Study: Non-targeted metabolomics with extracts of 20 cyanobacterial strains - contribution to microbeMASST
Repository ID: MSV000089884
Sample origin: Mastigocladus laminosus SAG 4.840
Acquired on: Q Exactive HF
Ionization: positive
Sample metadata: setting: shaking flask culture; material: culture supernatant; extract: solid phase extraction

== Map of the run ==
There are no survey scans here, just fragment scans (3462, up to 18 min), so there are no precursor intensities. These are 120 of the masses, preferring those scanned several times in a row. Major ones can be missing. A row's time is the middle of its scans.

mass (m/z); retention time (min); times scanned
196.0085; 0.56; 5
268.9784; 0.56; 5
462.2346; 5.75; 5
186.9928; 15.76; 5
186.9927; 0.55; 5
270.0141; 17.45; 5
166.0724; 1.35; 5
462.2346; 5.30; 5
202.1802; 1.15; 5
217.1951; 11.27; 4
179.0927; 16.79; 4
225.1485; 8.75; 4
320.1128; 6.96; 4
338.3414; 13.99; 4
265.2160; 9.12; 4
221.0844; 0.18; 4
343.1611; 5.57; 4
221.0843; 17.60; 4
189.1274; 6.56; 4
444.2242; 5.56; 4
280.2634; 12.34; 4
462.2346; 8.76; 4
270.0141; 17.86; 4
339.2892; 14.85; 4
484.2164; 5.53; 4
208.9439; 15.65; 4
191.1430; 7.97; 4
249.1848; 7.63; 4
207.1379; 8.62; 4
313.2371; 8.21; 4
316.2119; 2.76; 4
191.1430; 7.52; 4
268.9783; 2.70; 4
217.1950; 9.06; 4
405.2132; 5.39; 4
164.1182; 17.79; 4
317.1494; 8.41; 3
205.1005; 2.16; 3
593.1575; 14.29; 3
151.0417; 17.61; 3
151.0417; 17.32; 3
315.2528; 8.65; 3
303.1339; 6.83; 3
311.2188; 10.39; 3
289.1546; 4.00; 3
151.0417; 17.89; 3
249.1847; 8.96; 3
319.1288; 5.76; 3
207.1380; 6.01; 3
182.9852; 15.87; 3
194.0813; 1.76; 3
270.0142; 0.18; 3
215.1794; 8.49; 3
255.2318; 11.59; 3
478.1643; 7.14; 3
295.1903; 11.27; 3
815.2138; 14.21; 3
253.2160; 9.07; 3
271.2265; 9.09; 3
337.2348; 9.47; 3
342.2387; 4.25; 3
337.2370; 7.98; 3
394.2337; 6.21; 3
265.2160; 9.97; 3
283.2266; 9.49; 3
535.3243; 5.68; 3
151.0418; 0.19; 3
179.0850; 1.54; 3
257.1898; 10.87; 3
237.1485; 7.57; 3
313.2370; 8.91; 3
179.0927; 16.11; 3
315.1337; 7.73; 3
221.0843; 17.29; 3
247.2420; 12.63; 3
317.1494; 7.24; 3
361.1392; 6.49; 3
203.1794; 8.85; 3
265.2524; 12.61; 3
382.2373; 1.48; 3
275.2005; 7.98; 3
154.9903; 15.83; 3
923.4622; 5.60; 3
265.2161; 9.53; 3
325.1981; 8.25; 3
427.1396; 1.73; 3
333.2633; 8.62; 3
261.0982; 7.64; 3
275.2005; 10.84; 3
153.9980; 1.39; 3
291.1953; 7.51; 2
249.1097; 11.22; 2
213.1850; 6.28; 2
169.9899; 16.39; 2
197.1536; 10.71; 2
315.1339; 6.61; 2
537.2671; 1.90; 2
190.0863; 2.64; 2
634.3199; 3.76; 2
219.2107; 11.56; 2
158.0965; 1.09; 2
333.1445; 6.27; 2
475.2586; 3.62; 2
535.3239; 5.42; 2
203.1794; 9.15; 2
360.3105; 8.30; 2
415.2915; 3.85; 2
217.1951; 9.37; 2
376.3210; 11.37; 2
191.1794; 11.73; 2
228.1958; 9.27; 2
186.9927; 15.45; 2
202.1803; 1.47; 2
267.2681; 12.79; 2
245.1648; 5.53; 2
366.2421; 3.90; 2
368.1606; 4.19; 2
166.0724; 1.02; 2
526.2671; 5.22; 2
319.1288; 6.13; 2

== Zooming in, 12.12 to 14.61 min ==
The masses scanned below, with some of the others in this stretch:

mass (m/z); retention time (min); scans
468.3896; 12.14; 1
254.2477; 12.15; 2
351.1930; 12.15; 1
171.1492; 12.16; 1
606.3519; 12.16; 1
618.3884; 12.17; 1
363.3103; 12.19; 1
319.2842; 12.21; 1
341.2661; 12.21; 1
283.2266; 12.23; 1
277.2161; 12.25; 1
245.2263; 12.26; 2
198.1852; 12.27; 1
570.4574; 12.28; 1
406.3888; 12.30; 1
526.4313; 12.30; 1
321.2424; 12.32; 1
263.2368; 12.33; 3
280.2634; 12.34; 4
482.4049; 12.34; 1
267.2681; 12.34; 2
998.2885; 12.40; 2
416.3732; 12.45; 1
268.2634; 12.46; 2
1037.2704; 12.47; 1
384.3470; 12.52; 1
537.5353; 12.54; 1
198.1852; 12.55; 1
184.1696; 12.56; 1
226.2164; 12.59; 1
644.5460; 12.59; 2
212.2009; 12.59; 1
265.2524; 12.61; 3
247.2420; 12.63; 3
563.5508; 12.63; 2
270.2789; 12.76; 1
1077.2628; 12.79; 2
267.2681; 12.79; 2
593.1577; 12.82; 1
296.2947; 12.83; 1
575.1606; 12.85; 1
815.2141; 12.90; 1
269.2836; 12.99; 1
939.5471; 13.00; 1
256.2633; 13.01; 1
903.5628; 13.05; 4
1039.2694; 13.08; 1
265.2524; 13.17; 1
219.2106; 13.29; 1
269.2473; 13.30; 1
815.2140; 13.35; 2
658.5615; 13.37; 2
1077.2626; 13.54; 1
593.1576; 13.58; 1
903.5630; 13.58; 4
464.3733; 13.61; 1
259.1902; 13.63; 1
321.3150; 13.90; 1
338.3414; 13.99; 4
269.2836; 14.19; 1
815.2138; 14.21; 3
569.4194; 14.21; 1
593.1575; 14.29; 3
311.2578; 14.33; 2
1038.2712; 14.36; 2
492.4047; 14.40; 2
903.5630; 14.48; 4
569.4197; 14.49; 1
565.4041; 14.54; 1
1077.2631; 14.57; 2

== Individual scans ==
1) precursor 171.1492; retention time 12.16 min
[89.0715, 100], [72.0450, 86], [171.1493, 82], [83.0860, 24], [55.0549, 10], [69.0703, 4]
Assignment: C9H19N2O+; most likely C9H18N2O as [M+H]+. No structure assigned. (p = 0.90).
Assigned peaks:
- 55.0549: C4H7+
- 72.0450: C3H6NO+
- 83.0860: C6H11+
- 89.0715: C3H9N2O+
- 171.1493: C9H19N2O+ precursor
Ranked candidates for C9H18N2O [M+H]+:
- 3-Cyclohexyl-1,1-dimethylurea, CN(C)C(=O)NC1CCCCC1: 0.28
- none of these: 0.72

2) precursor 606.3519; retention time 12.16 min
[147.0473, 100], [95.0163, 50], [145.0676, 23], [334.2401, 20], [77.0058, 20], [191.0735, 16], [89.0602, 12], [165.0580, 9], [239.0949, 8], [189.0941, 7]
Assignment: By mass alone: 89.0602 C4H9O2+. No confident formula. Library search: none.

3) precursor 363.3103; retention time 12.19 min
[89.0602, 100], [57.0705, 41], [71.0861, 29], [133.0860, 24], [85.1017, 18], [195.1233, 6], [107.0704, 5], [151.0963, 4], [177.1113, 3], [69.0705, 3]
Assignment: C20H42O5, seen as [M+H]+. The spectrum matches 3,6,9,12-Tetraoxatetracosan-1-ol, CCCCCCCCCCCCOCCOCCOCCOCCO (MSI level 2). Chain isomers are possible.
Assigned peaks:
- 57.0705: C4H9+
- 69.0705: C5H9+
- 71.0861: C5H11+
- 85.1017: C6H13+
- 107.0704: C4H11O3+
- 151.0963: C6H15O4+
- 195.1233: C8H19O5+

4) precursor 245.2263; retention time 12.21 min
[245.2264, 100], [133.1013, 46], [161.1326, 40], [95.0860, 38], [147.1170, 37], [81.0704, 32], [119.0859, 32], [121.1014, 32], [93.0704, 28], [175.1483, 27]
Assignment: The ion is C18H29+. (p = 1.00).
Assigned peaks:
- 81.0704: C6H9+
- 93.0704: C7H9+
- 95.0860: C7H11+
- 119.0859: C9H11+
- 121.1014: C9H13+
- 133.1013: C10H13+
- 147.1170: C11H15+
- 161.1326: C12H17+
- 175.1483: C13H19+
- 245.2264: C18H29+ precursor

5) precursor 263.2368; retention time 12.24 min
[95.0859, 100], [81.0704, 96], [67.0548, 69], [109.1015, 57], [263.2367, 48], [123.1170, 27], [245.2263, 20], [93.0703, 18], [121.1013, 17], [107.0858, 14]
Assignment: The ion is C18H31O+. (p = 1.00). Class: Fatty Acyls.
Assigned peaks:
- 67.0548: C5H7+
- 81.0704: C6H9+
- 93.0703: C7H9+
- 95.0859: C7H11+
- 107.0858: C8H11+
- 109.1015: C8H13+
- 121.1013: C9H13+
- 123.1170: C9H15+
- 245.2263: C18H29+
- 263.2367: C18H31O+ precursor

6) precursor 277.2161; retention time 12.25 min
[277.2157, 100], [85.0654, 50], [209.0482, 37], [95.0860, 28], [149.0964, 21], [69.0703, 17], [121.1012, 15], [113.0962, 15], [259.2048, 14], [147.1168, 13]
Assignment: The ion is C18H29O2+. (p = 0.99).
Assigned peaks:
- 69.0703: C5H9+
- 85.0654: C5H9O+
- 95.0860: C7H11+
- 113.0962: C7H13O+
- 121.1012: C9H13+
- 147.1168: C11H15+
- 149.0964: C10H13O+
- 277.2157: C18H29O2+ precursor

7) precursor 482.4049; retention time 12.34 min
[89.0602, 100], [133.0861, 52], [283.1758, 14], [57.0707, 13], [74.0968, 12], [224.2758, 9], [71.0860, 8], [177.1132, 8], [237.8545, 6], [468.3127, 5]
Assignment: C25H56NO7+; most likely C25H52O7 as [M+NH4]+. No structure assigned. (p = 0.92). Class: Organooxygen compounds.
Assigned peaks:
- 57.0707: C4H9+
- 71.0860: C5H11+
- 283.1758: C12H27O7+
Ranked candidates for C25H52O7 [M+NH4]+:
- CCCCCCCCCCCCCOCCOCCOCCOCCOCCOCCO: 0.21
- CCCCCCCCCCCC(C)OCCOCCOCCOCCOCCOCCO (in silico): 0.12
- CC(C)CCCCCCCCCCOCCOCCOCCOCCOCCOCCO: 0.03
- none of these: 0.64

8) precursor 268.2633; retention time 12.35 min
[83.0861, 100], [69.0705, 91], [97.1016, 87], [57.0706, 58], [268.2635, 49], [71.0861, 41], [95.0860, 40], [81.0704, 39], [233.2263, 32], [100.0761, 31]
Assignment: The ion is C17H34NO+. (p = 1.00). Class: Fatty Acyls.
Assigned peaks:
- 57.0706: C4H9+
- 69.0705: C5H9+
- 71.0861: C5H11+
- 81.0704: C6H9+
- 83.0861: C6H11+
- 95.0860: C7H11+
- 97.1016: C7H13+
- 100.0761: C5H10NO+
- 233.2263: C17H29+
- 268.2635: C17H34NO+ precursor

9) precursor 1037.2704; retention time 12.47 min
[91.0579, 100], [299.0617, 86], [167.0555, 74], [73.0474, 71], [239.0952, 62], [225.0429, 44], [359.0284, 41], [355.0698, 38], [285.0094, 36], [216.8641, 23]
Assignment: Reads as siloxane background ion. (p = 0.95)

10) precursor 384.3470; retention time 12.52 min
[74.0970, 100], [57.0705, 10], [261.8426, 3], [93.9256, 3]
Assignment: The ion is C23H46NO3+. (p = 0.99).
Assigned peaks:
- 57.0705: C4H9+
- 74.0970: C4H12N+

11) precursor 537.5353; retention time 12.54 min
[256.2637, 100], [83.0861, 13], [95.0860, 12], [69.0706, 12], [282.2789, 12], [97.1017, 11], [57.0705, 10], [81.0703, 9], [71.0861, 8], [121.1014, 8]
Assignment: The ion is C34H69N2O2+. (p = 0.90). Class: Fatty Acyls.
Assigned peaks:
- 57.0705: C4H9+
- 69.0706: C5H9+
- 71.0861: C5H11+
- 81.0703: C6H9+
- 83.0861: C6H11+
- 95.0860: C7H11+
- 97.1017: C7H13+
- 121.1014: C9H13+
- 256.2637: C16H34NO+
- 282.2789: C18H36NO+

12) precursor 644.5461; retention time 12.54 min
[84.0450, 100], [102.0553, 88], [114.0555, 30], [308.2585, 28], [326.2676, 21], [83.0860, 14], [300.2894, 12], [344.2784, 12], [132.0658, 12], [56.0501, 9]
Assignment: C37H74NO7+; most likely C37H73NO7 as [M+H]+. No structure assigned. (p = 0.74).
Assigned peaks:
- 56.0501: C3H6N+
- 83.0860: C6H11+
- 84.0450: C4H6NO+
- 102.0553: C4H8NO2+
- 114.0555: C5H8NO2+
- 132.0658: C5H10NO3+
- 308.2585: C19H34NO2+

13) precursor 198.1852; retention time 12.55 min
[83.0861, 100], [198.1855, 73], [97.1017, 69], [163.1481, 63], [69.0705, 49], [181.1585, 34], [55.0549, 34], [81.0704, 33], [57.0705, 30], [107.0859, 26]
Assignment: The ion is C12H24NO+. (p = 1.00).
Assigned peaks:
- 55.0549: C4H7+
- 57.0705: C4H9+
- 69.0705: C5H9+
- 81.0704: C6H9+
- 83.0861: C6H11+
- 97.1017: C7H13+
- 107.0859: C8H11+
- 163.1481: C12H19+
- 181.1585: C12H21O+
- 198.1855: C12H24NO+ precursor
Ranked candidates for C12H25NO2 [M+H-H2O]+:
- 3-hydroxydodecanamide, CCCCCCCCCC(O)CC(N)=O: 0.07
- CCCCCCC(O)CCCCC(N)=O (in silico): 0.03
- none of these: 0.90

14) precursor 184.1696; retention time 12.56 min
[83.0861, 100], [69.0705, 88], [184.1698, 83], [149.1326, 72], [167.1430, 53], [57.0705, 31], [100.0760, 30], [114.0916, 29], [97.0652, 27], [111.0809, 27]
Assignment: The ion is C11H22NO+. (p = 0.99).
Assigned peaks:
- 57.0705: C4H9+
- 69.0705: C5H9+
- 83.0861: C6H11+
- 97.0652: C6H9O+
- 100.0760: C5H10NO+
- 111.0809: C7H11O+
- 114.0916: C6H12NO+
- 149.1326: C11H17+
- 167.1430: C11H19O+
- 184.1698: C11H22NO+ precursor
Ranked candidates for C11H23NO2 [M+H-H2O]+:
- 3-hydroxyundecanamide, CCCCCCCCC(O)CC(N)=O: 0.23
- none of these: 0.77

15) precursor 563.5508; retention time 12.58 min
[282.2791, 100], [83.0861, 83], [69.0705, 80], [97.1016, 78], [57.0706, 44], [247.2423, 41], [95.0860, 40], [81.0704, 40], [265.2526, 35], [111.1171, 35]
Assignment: The ion is C36H71N2O2+. (p = 1.00). Class: Fatty Acyls.
Assigned peaks:
- 57.0706: C4H9+
- 69.0705: C5H9+
- 81.0704: C6H9+
- 83.0861: C6H11+
- 95.0860: C7H11+
- 97.1016: C7H13+
- 111.1171: C8H15+
- 247.2423: C18H31+
- 265.2526: C18H33O+
- 282.2791: C18H36NO+

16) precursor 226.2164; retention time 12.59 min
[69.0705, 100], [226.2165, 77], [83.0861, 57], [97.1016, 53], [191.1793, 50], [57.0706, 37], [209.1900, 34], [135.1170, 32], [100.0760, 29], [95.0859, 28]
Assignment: The ion is C14H28NO+. (p = 1.00). Class: Fatty Acyls.
Assigned peaks:
- 57.0706: C4H9+
- 69.0705: C5H9+
- 83.0861: C6H11+
- 95.0859: C7H11+
- 97.1016: C7H13+
- 100.0760: C5H10NO+
- 191.1793: C14H23+
- 209.1900: C14H25O+
- 226.2165: C14H28NO+ precursor

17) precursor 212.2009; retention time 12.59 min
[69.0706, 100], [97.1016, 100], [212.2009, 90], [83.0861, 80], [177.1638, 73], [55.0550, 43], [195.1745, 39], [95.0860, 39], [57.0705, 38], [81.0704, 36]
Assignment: The ion is C13H26NO+. (p = 1.00).
Assigned peaks:
- 55.0550: C4H7+
- 57.0705: C4H9+
- 69.0706: C5H9+
- 81.0704: C6H9+
- 83.0861: C6H11+
- 95.0860: C7H11+
- 97.1016: C7H13+
- 177.1638: C13H21+
- 195.1745: C13H23O+
- 212.2009: C13H26NO+ precursor

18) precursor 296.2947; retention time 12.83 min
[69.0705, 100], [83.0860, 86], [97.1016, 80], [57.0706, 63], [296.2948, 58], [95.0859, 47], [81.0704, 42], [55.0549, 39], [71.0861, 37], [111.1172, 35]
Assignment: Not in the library, but it fragments like FA 18:1 amide offset by +14.0157 = +CH2. 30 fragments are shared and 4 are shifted. Likely C19H37NO, observed as [M+H]+. Most simply one more CH2 (methylated form or homolog), position undetermined.
Assigned peaks:
- 55.0549: C4H7+
- 57.0706: C4H9+
- 69.0705: C5H9+
- 71.0861: C5H11+
- 81.0704: C6H9+
- 83.0860: C6H11+
- 95.0859: C7H11+
- 97.1016: C7H13+
- 111.1172: C8H15+
- 296.2948: C19H38NO+ precursor

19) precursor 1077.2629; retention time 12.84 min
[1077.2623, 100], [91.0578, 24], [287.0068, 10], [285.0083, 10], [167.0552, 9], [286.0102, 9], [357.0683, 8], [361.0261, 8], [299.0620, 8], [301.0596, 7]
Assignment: No confident formula. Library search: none.

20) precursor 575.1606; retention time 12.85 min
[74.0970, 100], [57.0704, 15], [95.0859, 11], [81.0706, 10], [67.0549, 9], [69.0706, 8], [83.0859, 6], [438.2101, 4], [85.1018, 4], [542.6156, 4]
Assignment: By mass alone: 95.0859 C7H11+, 83.0859 C6H11+, 74.0970 C4H12N+, 57.0704 C4H9+. No confident formula. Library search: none.

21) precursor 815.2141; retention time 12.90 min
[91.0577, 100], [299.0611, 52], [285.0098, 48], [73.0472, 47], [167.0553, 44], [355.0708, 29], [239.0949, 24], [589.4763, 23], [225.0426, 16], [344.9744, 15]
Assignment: Reads as siloxane background ion. (p = 0.95)

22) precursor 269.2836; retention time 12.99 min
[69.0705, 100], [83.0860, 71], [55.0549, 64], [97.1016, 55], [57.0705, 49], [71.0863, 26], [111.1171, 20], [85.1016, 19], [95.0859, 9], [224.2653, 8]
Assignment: Tentatively the lipid FOH 18:1 (C18H36O, [M+H]+). (p = 0.63).
Assigned peaks:
- 55.0549: C4H7+
- 57.0705: C4H9+
- 69.0705: C5H9+
- 71.0863: C5H11+
- 83.0860: C6H11+
- 85.1016: C6H13+
- 95.0859: C7H11+
- 97.1016: C7H13+
- 111.1171: C8H15+

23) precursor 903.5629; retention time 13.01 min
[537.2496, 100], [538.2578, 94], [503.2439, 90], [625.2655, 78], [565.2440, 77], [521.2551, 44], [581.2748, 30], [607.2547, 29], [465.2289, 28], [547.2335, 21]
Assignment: [M+H]+ of C55H74N4O7; a weak lead is C=Cc1c(C)c2cc3nc(c4c5nc(cc6[nH]c(cc1[nH]2)c(C)c6CC)C(C)=C5C(=O)OC4(O)C(=O)OC)C(CCC(=O)OCC=C(C)CCCC(C)CCCC(C)CCCC(C)C)C3C or something close to it. (p = 0.61). Class: Tetrapyrroles and derivatives.
Assigned peaks:
- 503.2439: C31H35O6+
- 537.2496: C32H33N4O4+
- 538.2578: C32H34N4O4+•
- 547.2335: C30H33N3O7+•
- 625.2655: C35H37N4O7+

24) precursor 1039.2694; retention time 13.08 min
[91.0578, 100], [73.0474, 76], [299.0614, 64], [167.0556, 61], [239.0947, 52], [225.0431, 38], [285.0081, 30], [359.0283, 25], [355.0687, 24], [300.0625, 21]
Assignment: Reads as siloxane background ion. (p = 0.95)

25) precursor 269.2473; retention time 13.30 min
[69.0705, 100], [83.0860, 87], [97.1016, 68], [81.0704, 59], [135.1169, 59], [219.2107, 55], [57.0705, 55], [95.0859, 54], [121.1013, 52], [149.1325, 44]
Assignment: The ion is C17H33O2+. (p = 1.00). Class: Fatty Acyls.
Assigned peaks:
- 57.0705: C4H9+
- 69.0705: C5H9+
- 81.0704: C6H9+
- 83.0860: C6H11+
- 95.0859: C7H11+
- 97.1016: C7H13+
- 121.1013: C9H13+
- 135.1169: C10H15+
- 219.2107: C16H27+
Ranked candidates for C17H34O3 [M+H-H2O]+:
- methyl 7-hydroxyhexadecanoate, CCCCCCCCCC(O)CCCCCC(=O)OC: 0.07
- methyl 10-hydroxyhexadecanoate, CCCCCCC(O)CCCCCCCCC(=O)OC: 0.07
- methyl 8-hydroxyhexadecanoate, CCCCCCCCC(O)CCCCCCC(=O)OC: 0.06
- methyl 6-hydroxyhexadecanoate, CCCCCCCCCCC(O)CCCCC(=O)OC: 0.05
- methyl 9-hydroxyhexadecanoate, CCCCCCCC(O)CCCCCCCC(=O)OC: 0.03
- none of these: 0.72

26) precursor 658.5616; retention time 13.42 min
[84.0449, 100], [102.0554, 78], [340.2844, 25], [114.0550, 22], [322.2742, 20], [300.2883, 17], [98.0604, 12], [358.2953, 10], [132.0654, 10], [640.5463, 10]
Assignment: C38H76NO7+; most likely C38H75NO7 as [M+H]+. No structure assigned. (p = 0.98).
Assigned peaks:
- 84.0449: C4H6NO+
- 98.0604: C5H8NO+
- 102.0554: C4H8NO2+
- 114.0550: C5H8NO2+
- 132.0654: C5H10NO3+
- 322.2742: C20H36NO2+
- 358.2953: C20H40NO4+

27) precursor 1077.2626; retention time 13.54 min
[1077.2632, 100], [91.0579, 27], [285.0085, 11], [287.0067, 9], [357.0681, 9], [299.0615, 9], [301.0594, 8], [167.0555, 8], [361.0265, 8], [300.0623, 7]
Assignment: No confident formula. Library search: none.

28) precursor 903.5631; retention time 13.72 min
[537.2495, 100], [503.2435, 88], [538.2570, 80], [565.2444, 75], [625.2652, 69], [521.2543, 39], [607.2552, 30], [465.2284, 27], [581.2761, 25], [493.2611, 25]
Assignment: C55H75N4O7+; most likely C55H74N4O7 as [M+H]+. No structure assigned. (p = 0.77).
Assigned peaks:
- 503.2435: C31H35O6+
- 521.2543: C31H37O7+
- 537.2495: C32H33N4O4+
- 538.2570: C29H36N3O7+
- 565.2444: C33H33N4O5+
- 581.2761: C34H37N4O5+
- 607.2552: C35H35N4O6+
Ranked candidates for C55H74N4O7 [M+H]+:
- C=Cc1c(C)c2cc3nc(c4c5nc(cc6[nH]c(cc1[nH]2)c(C)c6CC)C(C)=C5C(=O)OC4(O)C(=O)OC)C(CCC(=O)OCC=C(C)CCCC(C)CCCC(C)CCCC(C)C)C3C: 0.57
- none of these: 0.43

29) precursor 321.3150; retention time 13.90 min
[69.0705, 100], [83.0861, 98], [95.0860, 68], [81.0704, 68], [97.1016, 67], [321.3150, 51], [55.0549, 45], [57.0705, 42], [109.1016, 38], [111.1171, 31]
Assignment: The ion is C22H41O+. (p = 1.00). Class: Fatty Acyls.
Assigned peaks:
- 55.0549: C4H7+
- 57.0705: C4H9+
- 69.0705: C5H9+
- 81.0704: C6H9+
- 83.0861: C6H11+
- 95.0860: C7H11+
- 97.1016: C7H13+
- 109.1016: C8H13+
- 111.1171: C8H15+
- 321.3150: C22H41O+ precursor

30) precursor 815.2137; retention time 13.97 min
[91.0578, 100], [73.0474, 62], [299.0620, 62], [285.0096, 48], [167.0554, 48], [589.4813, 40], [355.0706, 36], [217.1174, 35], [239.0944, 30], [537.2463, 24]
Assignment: Reads as siloxane background ion. (p = 0.95)

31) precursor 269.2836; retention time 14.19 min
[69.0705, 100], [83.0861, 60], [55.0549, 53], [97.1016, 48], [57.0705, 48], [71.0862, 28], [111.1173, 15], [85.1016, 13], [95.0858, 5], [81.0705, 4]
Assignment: Tentatively the lipid FOH 18:1 (C18H36O, [M+H]+). (p = 0.64).
Assigned peaks:
- 55.0549: C4H7+
- 57.0705: C4H9+
- 69.0705: C5H9+
- 71.0862: C5H11+
- 81.0705: C6H9+
- 83.0861: C6H11+
- 85.1016: C6H13+
- 95.0858: C7H11+
- 97.1016: C7H13+
- 111.1173: C8H15+

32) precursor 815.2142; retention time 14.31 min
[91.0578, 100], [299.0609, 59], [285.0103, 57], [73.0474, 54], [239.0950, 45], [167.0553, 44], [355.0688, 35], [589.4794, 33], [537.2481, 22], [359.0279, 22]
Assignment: Reads as siloxane background ion. (p = 0.95)

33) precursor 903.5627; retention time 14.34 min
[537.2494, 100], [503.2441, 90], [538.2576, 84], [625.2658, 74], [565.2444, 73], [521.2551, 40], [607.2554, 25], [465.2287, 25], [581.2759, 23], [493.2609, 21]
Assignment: [M+H]+ of C55H74N4O7; a weak lead is C=Cc1c(C)c2cc3nc(c4c5nc(cc6[nH]c(cc1[nH]2)c(C)c6CC)C(C)=C5C(=O)OC4(O)C(=O)OC)C(CCC(=O)OCC=C(C)CCCC(C)CCCC(C)CCCC(C)C)C3C or something close to it. (p = 0.60). Class: Tetrapyrroles and derivatives.
Assigned peaks:
- 537.2494: C32H33N4O4+
- 538.2576: C29H36N3O7+
- 565.2444: C33H33N4O5+
- 581.2759: C34H37N4O5+
- 607.2554: C35H35N4O6+
- 625.2658: C35H37N4O7+

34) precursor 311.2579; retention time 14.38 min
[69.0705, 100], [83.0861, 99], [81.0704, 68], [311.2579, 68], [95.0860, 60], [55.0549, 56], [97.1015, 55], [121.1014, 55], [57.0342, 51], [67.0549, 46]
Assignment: The ion is C19H35O3+. (p = 1.00). Class: Glycerolipids.
Assigned peaks:
- 55.0549: C4H7+
- 57.0342: C3H5O+
- 67.0549: C5H7+
- 69.0705: C5H9+
- 81.0704: C6H9+
- 83.0861: C6H11+
- 95.0860: C7H11+
- 97.1015: C7H13+
- 121.1014: C9H13+
- 311.2579: C19H35O3+ precursor

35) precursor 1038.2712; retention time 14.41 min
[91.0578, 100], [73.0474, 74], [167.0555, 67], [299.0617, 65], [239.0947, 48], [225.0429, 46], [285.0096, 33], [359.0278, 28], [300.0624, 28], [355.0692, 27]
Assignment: Reads as siloxane background ion. (p = 0.95)

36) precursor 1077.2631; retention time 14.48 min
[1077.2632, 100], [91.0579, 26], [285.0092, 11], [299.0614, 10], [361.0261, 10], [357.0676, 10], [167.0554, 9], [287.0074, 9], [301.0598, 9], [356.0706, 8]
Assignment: No confident formula. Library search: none.

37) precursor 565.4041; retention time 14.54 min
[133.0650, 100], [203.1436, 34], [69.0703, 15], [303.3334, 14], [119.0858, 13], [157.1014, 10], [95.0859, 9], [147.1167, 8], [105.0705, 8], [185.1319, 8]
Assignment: [M+H]+ of C40H52O2: Canthaxanthin (Euglenanone), CC(C=CC=C(C)C=CC1=C(C)C(=O)CCC1(C)C)=CC=CC=C(C)C=CC=C(C)C=CC1=C(C)C(=O)CCC1(C)C, or an isomer much like it. (p = 0.96). Class: Prenol lipids.
Assigned peaks:
- 69.0703: C5H9+
- 95.0859: C7H11+
- 105.0705: C8H9+
- 119.0858: C9H11+
- 133.0650: C9H9O+
- 147.1167: C11H15+
- 157.1014: C12H13+
- 203.1436: C14H19O+
Ranked candidates for C40H52O2 [M+H]+:
- Canthaxanthin (Euglenanone), CC(C=CC=C(C)C=CC1=C(C)C(=O)CCC1(C)C)=CC=CC=C(C)C=CC=C(C)C=CC1=C(C)C(=O)CCC1(C)C: 0.40
- CC(C=CC=C(C)C=CC1=CC(=O)C(C)CC1(C)C)=CC=CC=C(C)C=CC=C(C)C=CC1=C(C)C(=O)CCC1(C)C: 0.06
- CC(C=CC=C(C)C=CC1=C(C)C(=O)CCC1(C)C)=CC=CC=C(C)C=CC=C(C)C=CC1=C(C)CCC(=O)C1(C)C: 0.03
- CC(C)=CCC(=O)C(C)=CC=CC(C)=CC=CC(C)=CC=CC=C(C)C=CC=C(C)C=CC1=C(C)C(=O)CCC1(C)C: 0.03
- none of these: 0.48

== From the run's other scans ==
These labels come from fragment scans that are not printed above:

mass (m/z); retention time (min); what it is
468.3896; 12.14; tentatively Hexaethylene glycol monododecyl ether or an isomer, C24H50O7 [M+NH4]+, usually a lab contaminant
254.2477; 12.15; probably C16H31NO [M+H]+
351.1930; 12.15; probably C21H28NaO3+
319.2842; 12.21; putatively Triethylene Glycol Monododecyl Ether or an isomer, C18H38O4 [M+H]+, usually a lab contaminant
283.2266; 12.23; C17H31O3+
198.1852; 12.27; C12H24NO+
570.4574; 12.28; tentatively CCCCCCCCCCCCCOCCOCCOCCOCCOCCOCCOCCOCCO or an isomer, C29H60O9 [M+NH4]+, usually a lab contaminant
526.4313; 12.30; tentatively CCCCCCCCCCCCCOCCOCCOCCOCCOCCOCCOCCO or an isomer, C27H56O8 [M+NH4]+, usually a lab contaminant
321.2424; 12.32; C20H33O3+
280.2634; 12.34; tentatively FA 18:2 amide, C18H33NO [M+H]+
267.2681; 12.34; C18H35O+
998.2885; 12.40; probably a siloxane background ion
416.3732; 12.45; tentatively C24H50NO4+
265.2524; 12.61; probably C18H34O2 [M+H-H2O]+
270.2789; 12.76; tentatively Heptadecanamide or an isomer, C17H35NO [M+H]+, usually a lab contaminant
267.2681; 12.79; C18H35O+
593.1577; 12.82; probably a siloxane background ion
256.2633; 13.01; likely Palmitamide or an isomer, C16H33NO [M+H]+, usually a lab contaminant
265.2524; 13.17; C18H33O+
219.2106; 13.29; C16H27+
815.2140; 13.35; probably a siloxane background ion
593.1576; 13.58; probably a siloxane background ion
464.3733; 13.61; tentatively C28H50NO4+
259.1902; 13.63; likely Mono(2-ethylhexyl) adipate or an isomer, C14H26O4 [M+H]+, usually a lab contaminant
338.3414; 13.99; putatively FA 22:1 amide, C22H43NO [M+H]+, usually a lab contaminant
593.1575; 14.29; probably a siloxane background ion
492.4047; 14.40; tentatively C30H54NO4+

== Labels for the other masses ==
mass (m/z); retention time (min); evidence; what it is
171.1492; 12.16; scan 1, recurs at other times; probably C9H18N2O [M+H]+ (perhaps background, or a peak's tail)
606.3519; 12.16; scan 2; unlabelled
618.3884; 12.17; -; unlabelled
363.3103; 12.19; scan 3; putatively 3,6,9,12-Tetraoxatetracosan-1-ol or an isomer, C20H42O5 [M+H]+, usually a lab contaminant
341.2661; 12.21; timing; probably [M+Na]+ of the molecule that gives 319.2842 (putatively Triethylene Glycol Monododecyl Ether or an isomer), usually a lab contaminant
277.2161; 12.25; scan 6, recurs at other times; C18H29O2+ (perhaps background, or a peak's tail)
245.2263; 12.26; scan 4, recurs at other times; C18H29+ (perhaps background, or a peak's tail)
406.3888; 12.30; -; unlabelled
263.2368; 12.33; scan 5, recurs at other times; C18H31O+ (perhaps background, or a peak's tail)
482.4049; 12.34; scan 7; probably C25H52O7 [M+NH4]+
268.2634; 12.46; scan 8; C17H34NO+
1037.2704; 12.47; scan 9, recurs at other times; probably a siloxane background ion (perhaps background, or a peak's tail)
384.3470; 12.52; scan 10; C23H46NO3+
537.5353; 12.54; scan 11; C34H69N2O2+
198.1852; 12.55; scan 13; C12H24NO+
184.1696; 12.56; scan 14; C11H22NO+
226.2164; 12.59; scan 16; C14H28NO+
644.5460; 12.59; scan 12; probably C37H73NO7 [M+H]+
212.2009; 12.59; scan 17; C13H26NO+
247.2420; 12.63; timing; probably [M+H-2H2O]+ of the molecule that gives 265.2524 (C18H34O2)
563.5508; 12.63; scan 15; C36H71N2O2+
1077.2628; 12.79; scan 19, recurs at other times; unlabelled (perhaps background, or a peak's tail)
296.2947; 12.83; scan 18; probably C19H37NO [M+H]+
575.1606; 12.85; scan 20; unlabelled
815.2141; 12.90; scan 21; probably a siloxane background ion
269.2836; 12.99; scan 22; tentatively FOH 18:1, C18H36O [M+H]+
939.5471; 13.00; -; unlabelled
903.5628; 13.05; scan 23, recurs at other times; tentatively C=Cc1c(C)c2cc3nc(c4c5nc(cc6[nH]c(cc1[nH]2)c(C)c6CC)C(C)=C5C(=O)OC4(O)C(=O)OC)C(CCC(=O)OCC=C(C)CCCC(C)CCCC(C)CCCC(C)C)C3C or an isomer, C55H74N4O7 [M+H]+ (perhaps background, or a peak's tail)
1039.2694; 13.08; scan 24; probably a siloxane background ion
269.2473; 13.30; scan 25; C17H33O2+
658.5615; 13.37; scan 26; probably C38H75NO7 [M+H]+
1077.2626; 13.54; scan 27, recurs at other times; unlabelled (perhaps background, or a peak's tail)
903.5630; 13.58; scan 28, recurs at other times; probably C55H74N4O7 [M+H]+ (perhaps background, or a peak's tail)
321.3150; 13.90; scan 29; C22H41O+
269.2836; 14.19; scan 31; tentatively FOH 18:1, C18H36O [M+H]+
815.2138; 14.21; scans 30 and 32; probably a siloxane background ion
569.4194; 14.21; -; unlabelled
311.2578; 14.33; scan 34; C19H35O3+
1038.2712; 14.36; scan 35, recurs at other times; probably a siloxane background ion (perhaps background, or a peak's tail)
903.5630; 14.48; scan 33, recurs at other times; tentatively C=Cc1c(C)c2cc3nc(c4c5nc(cc6[nH]c(cc1[nH]2)c(C)c6CC)C(C)=C5C(=O)OC4(O)C(=O)OC)C(CCC(=O)OCC=C(C)CCCC(C)CCCC(C)CCCC(C)C)C3C or an isomer, C55H74N4O7 [M+H]+ (perhaps background, or a peak's tail)
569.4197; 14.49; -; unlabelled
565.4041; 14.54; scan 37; Canthaxanthin (Euglenanone) or an isomer, C40H52O2 [M+H]+
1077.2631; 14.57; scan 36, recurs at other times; unlabelled (perhaps background, or a peak's tail)

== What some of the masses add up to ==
- At 12.21 min, 2 masses probably come from one molecule, putatively Triethylene Glycol Monododecyl Ether or an isomer (C18H38O4), usually a lab contaminant: 319.2842 [M+H]+ and 341.2661 [M+Na]+.
- At 12.61 min, 2 masses probably come from one molecule, C18H34O2: 265.2524 [M+H-H2O]+ and 247.2420 [M+H-2H2O]+.